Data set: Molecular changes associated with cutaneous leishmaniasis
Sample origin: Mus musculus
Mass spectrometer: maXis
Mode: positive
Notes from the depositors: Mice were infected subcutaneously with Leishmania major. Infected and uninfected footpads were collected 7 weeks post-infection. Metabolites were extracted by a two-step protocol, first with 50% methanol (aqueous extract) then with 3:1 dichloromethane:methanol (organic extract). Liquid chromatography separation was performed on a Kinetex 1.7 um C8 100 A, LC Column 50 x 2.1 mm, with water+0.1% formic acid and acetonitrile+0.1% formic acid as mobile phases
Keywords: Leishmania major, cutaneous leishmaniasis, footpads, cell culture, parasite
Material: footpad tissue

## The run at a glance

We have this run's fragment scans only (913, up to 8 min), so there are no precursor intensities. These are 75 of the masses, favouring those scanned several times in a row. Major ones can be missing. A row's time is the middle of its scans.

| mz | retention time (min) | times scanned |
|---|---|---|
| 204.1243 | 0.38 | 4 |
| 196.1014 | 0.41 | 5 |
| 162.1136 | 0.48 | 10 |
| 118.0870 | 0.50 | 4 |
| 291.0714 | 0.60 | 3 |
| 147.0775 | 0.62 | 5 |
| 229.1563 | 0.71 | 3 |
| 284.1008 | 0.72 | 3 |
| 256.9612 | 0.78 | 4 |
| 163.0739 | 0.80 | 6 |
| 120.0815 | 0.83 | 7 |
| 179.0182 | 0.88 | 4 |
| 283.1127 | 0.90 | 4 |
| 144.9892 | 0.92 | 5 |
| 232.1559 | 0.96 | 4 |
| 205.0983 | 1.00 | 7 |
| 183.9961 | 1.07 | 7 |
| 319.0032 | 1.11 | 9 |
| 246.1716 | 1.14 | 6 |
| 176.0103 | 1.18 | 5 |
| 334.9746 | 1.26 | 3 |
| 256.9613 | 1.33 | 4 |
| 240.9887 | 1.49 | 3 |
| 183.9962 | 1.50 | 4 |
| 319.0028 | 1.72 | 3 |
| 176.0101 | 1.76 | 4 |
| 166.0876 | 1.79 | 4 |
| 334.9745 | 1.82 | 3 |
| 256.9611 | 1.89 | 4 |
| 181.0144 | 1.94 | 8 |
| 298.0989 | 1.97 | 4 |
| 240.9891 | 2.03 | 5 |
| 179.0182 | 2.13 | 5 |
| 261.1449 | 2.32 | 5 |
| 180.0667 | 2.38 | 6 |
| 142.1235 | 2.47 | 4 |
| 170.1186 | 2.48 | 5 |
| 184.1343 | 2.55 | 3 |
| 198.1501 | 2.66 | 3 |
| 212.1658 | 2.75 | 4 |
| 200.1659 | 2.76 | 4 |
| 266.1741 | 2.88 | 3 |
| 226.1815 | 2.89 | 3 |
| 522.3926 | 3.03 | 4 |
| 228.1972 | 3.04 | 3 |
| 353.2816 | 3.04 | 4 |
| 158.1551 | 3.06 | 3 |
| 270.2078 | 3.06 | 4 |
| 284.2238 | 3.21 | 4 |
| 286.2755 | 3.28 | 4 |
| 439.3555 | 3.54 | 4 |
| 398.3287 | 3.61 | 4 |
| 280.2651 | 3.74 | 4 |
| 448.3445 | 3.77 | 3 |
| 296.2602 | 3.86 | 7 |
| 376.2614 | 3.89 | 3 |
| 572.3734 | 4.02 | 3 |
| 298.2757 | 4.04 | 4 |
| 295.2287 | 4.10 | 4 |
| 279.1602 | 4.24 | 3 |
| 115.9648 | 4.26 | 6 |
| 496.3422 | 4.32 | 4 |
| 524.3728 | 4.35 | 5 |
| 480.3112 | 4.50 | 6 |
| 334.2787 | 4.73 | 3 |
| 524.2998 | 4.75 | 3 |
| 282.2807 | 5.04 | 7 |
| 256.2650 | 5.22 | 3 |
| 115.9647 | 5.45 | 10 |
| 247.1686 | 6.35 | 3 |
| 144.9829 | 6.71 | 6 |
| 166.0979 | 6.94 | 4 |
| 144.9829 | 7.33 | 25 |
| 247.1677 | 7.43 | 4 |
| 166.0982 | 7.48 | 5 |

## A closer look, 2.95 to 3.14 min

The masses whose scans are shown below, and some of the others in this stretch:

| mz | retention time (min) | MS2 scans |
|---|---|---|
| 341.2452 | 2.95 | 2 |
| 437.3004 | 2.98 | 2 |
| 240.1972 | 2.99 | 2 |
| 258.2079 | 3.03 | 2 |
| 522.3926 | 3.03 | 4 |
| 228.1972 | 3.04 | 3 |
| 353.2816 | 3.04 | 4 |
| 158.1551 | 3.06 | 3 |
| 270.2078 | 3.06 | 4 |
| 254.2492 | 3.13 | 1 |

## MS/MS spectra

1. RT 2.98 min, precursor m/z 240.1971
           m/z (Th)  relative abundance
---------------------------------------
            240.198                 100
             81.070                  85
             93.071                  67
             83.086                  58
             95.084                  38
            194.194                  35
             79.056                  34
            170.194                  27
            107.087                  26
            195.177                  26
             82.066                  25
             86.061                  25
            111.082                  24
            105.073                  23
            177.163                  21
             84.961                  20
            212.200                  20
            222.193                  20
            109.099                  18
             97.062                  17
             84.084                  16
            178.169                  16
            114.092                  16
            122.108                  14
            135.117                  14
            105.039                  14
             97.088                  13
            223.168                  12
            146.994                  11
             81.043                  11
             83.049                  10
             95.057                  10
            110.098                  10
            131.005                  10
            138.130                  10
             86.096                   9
Ion formula C14H26NO2+; adduct and structure open. Estimated probability 0.93.
Peaks:
240.198 = C14H26NO2+ (precursor)
223.168 = C14H23O2+ (loss of NH3)
212.200 = C13H26NO+ (loss of CO)
195.177 = C13H23O+ (loss of CH3NO)
177.163 = C13H21+ (loss of CH5NO2)
135.117 = C10H15+
114.092 = C6H12NO+
111.082 = C7H11O+
107.087 = C8H11+
95.084 = C7H11+
93.071 = C7H9+
86.096 = C5H12N+
86.061 = C4H8NO+
83.086 = C6H11+
83.049 = C5H7O+
82.066 = C5H8N+
81.070 = C6H9+
79.056 = C6H7+

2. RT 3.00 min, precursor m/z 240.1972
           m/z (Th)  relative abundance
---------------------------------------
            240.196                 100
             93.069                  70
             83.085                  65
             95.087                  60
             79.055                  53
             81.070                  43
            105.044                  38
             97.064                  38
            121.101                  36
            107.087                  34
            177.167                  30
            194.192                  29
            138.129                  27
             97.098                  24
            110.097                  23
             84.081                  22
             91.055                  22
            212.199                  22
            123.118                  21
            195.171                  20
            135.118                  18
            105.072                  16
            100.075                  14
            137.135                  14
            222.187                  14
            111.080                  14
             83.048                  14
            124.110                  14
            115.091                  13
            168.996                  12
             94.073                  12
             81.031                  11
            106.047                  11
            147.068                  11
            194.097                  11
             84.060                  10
Ion formula C14H26NO2+; adduct and structure open. Estimated probability 0.99.
Peaks:
240.196 = C14H26NO2+ (precursor)
222.187 = C14H24NO+ (loss of H2O)
194.192 = C13H24N+ (loss of CH2O2)
138.129 = C9H16N+
135.118 = C10H15+
123.118 = C9H15+
121.101 = C9H13+
111.080 = C7H11O+
110.097 = C7H12N+
107.087 = C8H11+
100.075 = C5H10NO+
97.064 = C6H9O+
95.087 = C7H11+
93.069 = C7H9+
91.055 = C7H7+
84.081 = C5H10N+
83.085 = C6H11+
83.048 = C5H7O+
81.070 = C6H9+
79.055 = C6H7+

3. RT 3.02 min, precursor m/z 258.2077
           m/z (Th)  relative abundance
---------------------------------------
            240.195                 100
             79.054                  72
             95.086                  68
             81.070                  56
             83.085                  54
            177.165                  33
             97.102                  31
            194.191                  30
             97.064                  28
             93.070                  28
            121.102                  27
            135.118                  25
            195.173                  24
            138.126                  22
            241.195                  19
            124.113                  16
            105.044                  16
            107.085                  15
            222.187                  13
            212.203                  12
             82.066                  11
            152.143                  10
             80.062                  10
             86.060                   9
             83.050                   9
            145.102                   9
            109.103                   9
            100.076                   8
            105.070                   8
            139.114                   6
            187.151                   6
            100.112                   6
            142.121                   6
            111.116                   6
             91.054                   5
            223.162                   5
Ion C14H28NO3+, likely [M+H]+ of C14H27NO3; structure open. Estimated probability 0.98.
Chance of each structure for C14H27NO3 [M+H]+:
0.15 14-amino-14-oxotetradecanoic acid, NC(=O)CCCCCCCCCCCCC(=O)O (in silico)
0.85 something else
Peaks:
240.195 = C14H26NO2+ (loss of H2O)
222.187 = C14H24NO+ (loss of 2 H2O)
212.203 = C13H26NO+ (loss of CH2O2)
195.173 = C13H23O+ (loss of CH5NO2)
194.191 = C13H24N+ (loss of CH2O2 + H2O)
177.165 = C13H21+
152.143 = C10H18N+
145.102 = C11H13+
135.118 = C10H15+
124.113 = C8H14N+
121.102 = C9H13+
111.116 = C8H15+
109.103 = C8H13+
107.085 = C8H11+
105.070 = C8H9+
100.112 = C6H14N+
100.076 = C5H10NO+
97.102 = C7H13+
97.064 = C6H9O+
95.086 = C7H11+
93.070 = C7H9+
91.054 = C7H7+
86.060 = C4H8NO+
83.085 = C6H11+
83.050 = C5H7O+
82.066 = C5H8N+
81.070 = C6H9+
79.054 = C6H7+

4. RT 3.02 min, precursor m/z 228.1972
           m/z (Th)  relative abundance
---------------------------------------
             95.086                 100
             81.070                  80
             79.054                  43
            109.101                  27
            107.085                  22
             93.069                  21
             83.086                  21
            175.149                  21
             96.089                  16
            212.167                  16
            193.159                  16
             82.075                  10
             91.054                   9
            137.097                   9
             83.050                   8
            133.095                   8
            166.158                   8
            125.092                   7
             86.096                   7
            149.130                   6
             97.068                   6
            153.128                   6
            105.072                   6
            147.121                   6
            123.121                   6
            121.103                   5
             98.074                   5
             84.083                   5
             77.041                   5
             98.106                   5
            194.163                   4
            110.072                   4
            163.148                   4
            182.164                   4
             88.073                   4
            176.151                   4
Ion formula C13H26NO2+; adduct and structure open. Estimated probability 0.98.
Peaks:
212.167 = C12H22NO2+ (loss of CH4)
193.159 = C13H21O+ (loss of H2O + NH3)
175.149 = C13H19+ (loss of 2 H2O + NH3)
166.158 = C11H20N+ (loss of C2H6O2)
163.148 = C12H19+
153.128 = C10H17O+ (loss of C3H9NO)
121.103 = C9H13+
109.101 = C8H13+
107.085 = C8H11+
105.072 = C8H9+
95.086 = C7H11+
93.069 = C7H9+
91.054 = C7H7+
86.096 = C5H12N+
83.086 = C6H11+
83.050 = C5H7O+
81.070 = C6H9+
79.054 = C6H7+

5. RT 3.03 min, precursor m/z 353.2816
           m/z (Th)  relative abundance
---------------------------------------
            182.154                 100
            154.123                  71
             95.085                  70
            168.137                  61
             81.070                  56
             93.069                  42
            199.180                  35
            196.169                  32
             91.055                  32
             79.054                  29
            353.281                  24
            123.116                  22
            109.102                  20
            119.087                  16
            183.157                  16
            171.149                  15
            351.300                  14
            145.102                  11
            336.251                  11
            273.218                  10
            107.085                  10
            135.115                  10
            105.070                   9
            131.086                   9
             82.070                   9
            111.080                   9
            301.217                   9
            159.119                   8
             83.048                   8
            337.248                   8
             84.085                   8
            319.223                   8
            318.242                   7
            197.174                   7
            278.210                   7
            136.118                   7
Candidate ion formulas, none certain: C20H37N2O3+ 0.62. If right, neutral C20H36N2O3, [M+H]+. If C20H37N2O3+: assigned product ions: 337.248 C19H33N2O3+, 336.251 C20H34NO3+, 318.242 C20H32NO2+, 278.210 C17H28NO2+, 273.218 C14H29N2O3+, 199.180 C11H23N2O+, 196.169 C12H22NO+, 182.154 C11H20NO+, 171.149 C9H19N2O+, 168.137 C10H18NO+, 159.119 C12H15+, 154.123 C9H16NO+, 145.102 C11H13+, 135.115 C5H15N2O2+, 131.086 C10H11+, 123.116 C9H15+, 119.087 C9H11+, 111.080 C7H11O+, 109.102 C8H13+, 107.085 C8H11+, 105.070 C8H9+, 95.085 C7H11+, 93.069 C7H9+, 91.055 C7H7+, 83.048 C5H7O+, 81.070 C6H9+, 79.054 C6H7+.

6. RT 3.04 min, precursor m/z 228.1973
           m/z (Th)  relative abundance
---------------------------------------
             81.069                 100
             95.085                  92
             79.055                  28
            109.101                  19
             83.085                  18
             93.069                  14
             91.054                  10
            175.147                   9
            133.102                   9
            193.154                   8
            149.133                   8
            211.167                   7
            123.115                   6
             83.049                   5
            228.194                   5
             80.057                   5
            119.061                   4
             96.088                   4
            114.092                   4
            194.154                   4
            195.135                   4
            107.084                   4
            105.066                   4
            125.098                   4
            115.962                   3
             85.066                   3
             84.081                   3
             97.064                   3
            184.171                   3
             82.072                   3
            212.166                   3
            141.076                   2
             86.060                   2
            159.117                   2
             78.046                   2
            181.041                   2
Ion formula C13H26NO2+; adduct and structure open. Estimated probability 1.00.
Peaks:
228.194 = C13H26NO2+ (precursor)
175.147 = C13H19+ (loss of 2 H2O + NH3)
149.133 = C11H17+
133.102 = C10H13+
109.101 = C8H13+
95.085 = C7H11+
93.069 = C7H9+
91.054 = C7H7+
83.085 = C6H11+
83.049 = C5H7O+
81.069 = C6H9+
79.055 = C6H7+

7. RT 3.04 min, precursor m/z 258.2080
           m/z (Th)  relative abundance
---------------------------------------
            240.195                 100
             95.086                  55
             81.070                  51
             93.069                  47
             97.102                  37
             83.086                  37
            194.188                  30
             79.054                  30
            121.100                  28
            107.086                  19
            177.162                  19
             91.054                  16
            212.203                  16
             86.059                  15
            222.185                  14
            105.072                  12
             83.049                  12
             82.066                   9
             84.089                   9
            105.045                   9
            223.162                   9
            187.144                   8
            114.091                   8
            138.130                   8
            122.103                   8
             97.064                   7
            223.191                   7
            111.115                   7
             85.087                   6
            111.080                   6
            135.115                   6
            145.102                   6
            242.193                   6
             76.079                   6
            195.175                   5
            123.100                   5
Ion C14H28NO3+, likely [M+H]+ of C14H27NO3; structure open. Estimated probability 0.97.
Chance of each structure for C14H27NO3 [M+H]+:
0.15 14-amino-14-oxotetradecanoic acid, NC(=O)CCCCCCCCCCCCC(=O)O (in silico)
0.85 something else
Peaks:
240.195 = C14H26NO2+ (loss of H2O)
222.185 = C14H24NO+ (loss of 2 H2O)
212.203 = C13H26NO+ (loss of CH2O2)
195.175 = C13H23O+ (loss of CH5NO2)
177.162 = C13H21+
145.102 = C11H13+
138.130 = C9H16N+
121.100 = C9H13+
114.091 = C6H12NO+
111.080 = C7H11O+
107.086 = C8H11+
105.072 = C8H9+
97.102 = C7H13+
97.064 = C6H9O+
95.086 = C7H11+
93.069 = C7H9+
91.054 = C7H7+
86.059 = C4H8NO+
83.086 = C6H11+
83.049 = C5H7O+
82.066 = C5H8N+
81.070 = C6H9+
79.054 = C6H7+

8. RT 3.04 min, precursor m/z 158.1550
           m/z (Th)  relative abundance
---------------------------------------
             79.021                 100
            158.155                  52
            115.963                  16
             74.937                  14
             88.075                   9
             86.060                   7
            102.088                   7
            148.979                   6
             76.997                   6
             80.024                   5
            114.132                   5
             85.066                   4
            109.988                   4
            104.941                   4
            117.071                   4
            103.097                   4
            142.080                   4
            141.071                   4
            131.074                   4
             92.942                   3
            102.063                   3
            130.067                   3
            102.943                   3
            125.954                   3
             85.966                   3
Ion formula C9H20NO+; adduct and structure open. This scan alone may not settle the call. Much of the strong signal is not assigned to this ion.

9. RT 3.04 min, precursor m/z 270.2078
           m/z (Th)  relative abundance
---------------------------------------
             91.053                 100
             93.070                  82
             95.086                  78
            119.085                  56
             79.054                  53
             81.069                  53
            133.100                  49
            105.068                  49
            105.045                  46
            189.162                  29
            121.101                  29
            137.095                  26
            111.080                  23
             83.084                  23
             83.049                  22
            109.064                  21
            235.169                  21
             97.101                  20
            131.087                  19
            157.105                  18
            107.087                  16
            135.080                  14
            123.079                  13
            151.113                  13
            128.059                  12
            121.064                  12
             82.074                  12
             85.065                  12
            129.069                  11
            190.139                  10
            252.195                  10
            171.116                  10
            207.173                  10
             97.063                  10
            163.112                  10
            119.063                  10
Ion formula C15H28NO3+; adduct and structure open. Estimated probability 1.00.
Peaks:
252.195 = C15H26NO2+ (loss of H2O)
235.169 = C15H23O2+ (loss of H2O + NH3)
207.173 = C14H23O+ (loss of CH5NO2)
189.162 = C14H21+
171.116 = C13H15+
151.113 = C10H15O+
137.095 = C9H13O+
135.080 = C9H11O+
133.100 = C10H13+
131.087 = C10H11+
129.069 = C10H9+
121.101 = C9H13+
121.064 = C8H9O+
119.085 = C9H11+
111.080 = C7H11O+
109.064 = C7H9O+
107.087 = C8H11+
97.101 = C7H13+
95.086 = C7H11+
93.070 = C7H9+
91.053 = C7H7+
85.065 = C5H9O+
83.084 = C6H11+
83.049 = C5H7O+
81.069 = C6H9+
79.054 = C6H7+

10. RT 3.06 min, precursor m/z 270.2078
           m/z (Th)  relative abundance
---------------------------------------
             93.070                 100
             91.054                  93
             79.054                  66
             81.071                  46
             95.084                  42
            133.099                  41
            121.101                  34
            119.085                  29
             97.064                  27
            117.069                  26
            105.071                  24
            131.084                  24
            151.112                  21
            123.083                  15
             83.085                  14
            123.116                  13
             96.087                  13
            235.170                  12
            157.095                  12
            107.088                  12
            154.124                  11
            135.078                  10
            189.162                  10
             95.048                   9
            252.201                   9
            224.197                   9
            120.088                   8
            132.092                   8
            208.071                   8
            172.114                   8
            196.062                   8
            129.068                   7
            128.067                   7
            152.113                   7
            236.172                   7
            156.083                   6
Ion formula C15H28NO3+; adduct and structure open. Estimated probability 1.00.
Peaks:
235.170 = C15H23O2+ (loss of H2O + NH3)
189.162 = C14H21+
172.114 = C12H14N+
154.124 = C9H16NO+
151.112 = C10H15O+
123.116 = C9H15+
121.101 = C9H13+
119.085 = C9H11+
117.069 = C9H9+
105.071 = C8H9+
97.064 = C6H9O+
95.084 = C7H11+
93.070 = C7H9+
91.054 = C7H7+
83.085 = C6H11+
81.071 = C6H9+
79.054 = C6H7+

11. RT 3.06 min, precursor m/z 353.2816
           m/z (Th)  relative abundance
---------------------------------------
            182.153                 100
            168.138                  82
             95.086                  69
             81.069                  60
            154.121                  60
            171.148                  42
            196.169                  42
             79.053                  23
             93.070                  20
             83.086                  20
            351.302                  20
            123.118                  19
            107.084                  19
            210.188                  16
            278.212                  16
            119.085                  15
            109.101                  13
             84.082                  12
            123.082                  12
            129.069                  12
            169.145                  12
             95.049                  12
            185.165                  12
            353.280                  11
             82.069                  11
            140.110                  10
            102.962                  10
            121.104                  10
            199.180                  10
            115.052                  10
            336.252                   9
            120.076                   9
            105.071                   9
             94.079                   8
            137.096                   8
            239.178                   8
Formula only (level 4): C20H36N2O3, [M+H]+.
Peaks:
353.280 = C20H37N2O3+ (precursor)
336.252 = C20H34NO3+ (loss of NH3)
278.212 = C17H28NO2+ (loss of C3H9NO)
199.180 = C11H23N2O+
196.169 = C12H22NO+
185.165 = C10H21N2O+
182.153 = C11H20NO+
171.148 = C9H19N2O+
168.138 = C10H18NO+
137.096 = C9H13O+
129.069 = C10H9+
123.118 = C9H15+
123.082 = C8H11O+
119.085 = C9H11+
115.052 = C4H7N2O2+
109.101 = C8H13+
107.084 = C8H11+
105.071 = C8H9+
95.086 = C7H11+
95.049 = C6H7O+
93.070 = C7H9+
84.082 = C5H10N+
83.086 = C6H11+
81.069 = C6H9+
79.053 = C6H7+

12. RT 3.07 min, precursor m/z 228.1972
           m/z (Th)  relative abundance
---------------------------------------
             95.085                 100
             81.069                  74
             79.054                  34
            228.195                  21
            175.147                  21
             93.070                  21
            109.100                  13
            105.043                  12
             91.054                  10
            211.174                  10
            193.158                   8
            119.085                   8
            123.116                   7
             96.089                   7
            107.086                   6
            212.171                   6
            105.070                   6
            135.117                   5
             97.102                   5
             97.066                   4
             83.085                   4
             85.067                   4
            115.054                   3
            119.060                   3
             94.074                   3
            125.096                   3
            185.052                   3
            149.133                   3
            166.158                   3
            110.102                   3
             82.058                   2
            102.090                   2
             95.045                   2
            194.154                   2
Ion formula C13H26NO2+; adduct and structure open. Estimated probability 0.98.
Peaks:
228.195 = C13H26NO2+ (precursor)
193.158 = C13H21O+ (loss of H2O + NH3)
135.117 = C10H15+
123.116 = C9H15+
119.085 = C9H11+
109.100 = C8H13+
107.086 = C8H11+
105.070 = C8H9+
97.102 = C7H13+
97.066 = C6H9O+
95.085 = C7H11+
93.070 = C7H9+
91.054 = C7H7+
83.085 = C6H11+
81.069 = C6H9+
79.054 = C6H7+

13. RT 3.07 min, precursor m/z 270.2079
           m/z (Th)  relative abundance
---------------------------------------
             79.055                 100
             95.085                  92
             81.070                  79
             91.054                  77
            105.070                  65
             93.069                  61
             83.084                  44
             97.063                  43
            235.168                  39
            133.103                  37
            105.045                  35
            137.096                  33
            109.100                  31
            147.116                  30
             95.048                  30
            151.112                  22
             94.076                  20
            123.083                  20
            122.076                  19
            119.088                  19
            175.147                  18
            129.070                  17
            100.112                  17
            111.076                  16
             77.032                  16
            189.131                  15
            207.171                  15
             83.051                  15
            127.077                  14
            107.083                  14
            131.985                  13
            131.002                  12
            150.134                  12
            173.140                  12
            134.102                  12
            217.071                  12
Ion formula C15H28NO3+; adduct and structure open. Estimated probability 1.00.
Peaks:
235.168 = C15H23O2+ (loss of H2O + NH3)
175.147 = C13H19+
151.112 = C10H15O+
147.116 = C11H15+
137.096 = C9H13O+
133.103 = C10H13+
129.070 = C10H9+
127.077 = C7H11O2+
105.070 = C8H9+
100.112 = C6H14N+
95.085 = C7H11+
95.048 = C6H7O+
93.069 = C7H9+
91.054 = C7H7+
83.051 = C5H7O+
81.070 = C6H9+
79.055 = C6H7+

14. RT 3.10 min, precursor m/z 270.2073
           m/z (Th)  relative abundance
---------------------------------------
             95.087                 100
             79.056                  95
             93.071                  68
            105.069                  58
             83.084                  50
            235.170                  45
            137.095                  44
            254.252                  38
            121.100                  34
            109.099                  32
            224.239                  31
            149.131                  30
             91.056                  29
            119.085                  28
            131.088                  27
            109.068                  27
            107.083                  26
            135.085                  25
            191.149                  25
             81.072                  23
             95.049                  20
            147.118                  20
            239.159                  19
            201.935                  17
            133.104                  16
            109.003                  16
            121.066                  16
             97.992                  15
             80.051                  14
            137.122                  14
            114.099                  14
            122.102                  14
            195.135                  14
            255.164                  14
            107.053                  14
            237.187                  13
Ion formula C15H28NO3+; adduct and structure open. Much of the strong signal is not assigned to this ion.

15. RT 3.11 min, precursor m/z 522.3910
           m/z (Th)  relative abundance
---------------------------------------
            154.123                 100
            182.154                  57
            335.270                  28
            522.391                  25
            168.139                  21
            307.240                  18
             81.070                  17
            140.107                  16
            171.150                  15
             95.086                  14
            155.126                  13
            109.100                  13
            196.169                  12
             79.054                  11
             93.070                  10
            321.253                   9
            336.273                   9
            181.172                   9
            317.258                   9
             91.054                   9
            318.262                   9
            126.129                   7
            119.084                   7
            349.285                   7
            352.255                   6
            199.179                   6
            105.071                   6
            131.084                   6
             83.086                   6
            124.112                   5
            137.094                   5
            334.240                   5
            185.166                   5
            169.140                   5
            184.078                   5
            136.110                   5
Fragments with one fitting formula: 126.129 C8H16N+, 83.086 C6H11+. Candidate ion formulas, none certain: C29H52N3O5+ 0.47.

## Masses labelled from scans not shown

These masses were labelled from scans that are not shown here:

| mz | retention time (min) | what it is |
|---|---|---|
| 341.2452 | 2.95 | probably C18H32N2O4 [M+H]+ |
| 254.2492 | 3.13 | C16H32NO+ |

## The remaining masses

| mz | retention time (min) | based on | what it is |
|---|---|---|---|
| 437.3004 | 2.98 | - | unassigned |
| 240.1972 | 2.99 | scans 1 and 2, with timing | probably [M+H-H2O]+ of the molecule that gives 258.2079 (C14H27NO3) |
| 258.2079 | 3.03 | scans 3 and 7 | probably C14H27NO3 [M+H]+ |
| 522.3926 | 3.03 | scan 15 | unassigned |
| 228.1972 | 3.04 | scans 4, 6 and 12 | C13H26NO2+ |
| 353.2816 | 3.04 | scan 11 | probably C20H36N2O3 [M+H]+ |
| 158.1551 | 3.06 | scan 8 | probably C9H20NO+ (the spectrum may be mixed) |
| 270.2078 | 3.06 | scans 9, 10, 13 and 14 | C15H28NO3+ |

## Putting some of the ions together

- At 3.03 min, 2 masses probably come from one molecule, C14H27NO3: 258.2079 [M+H]+ and 240.1972 [M+H-H2O]+.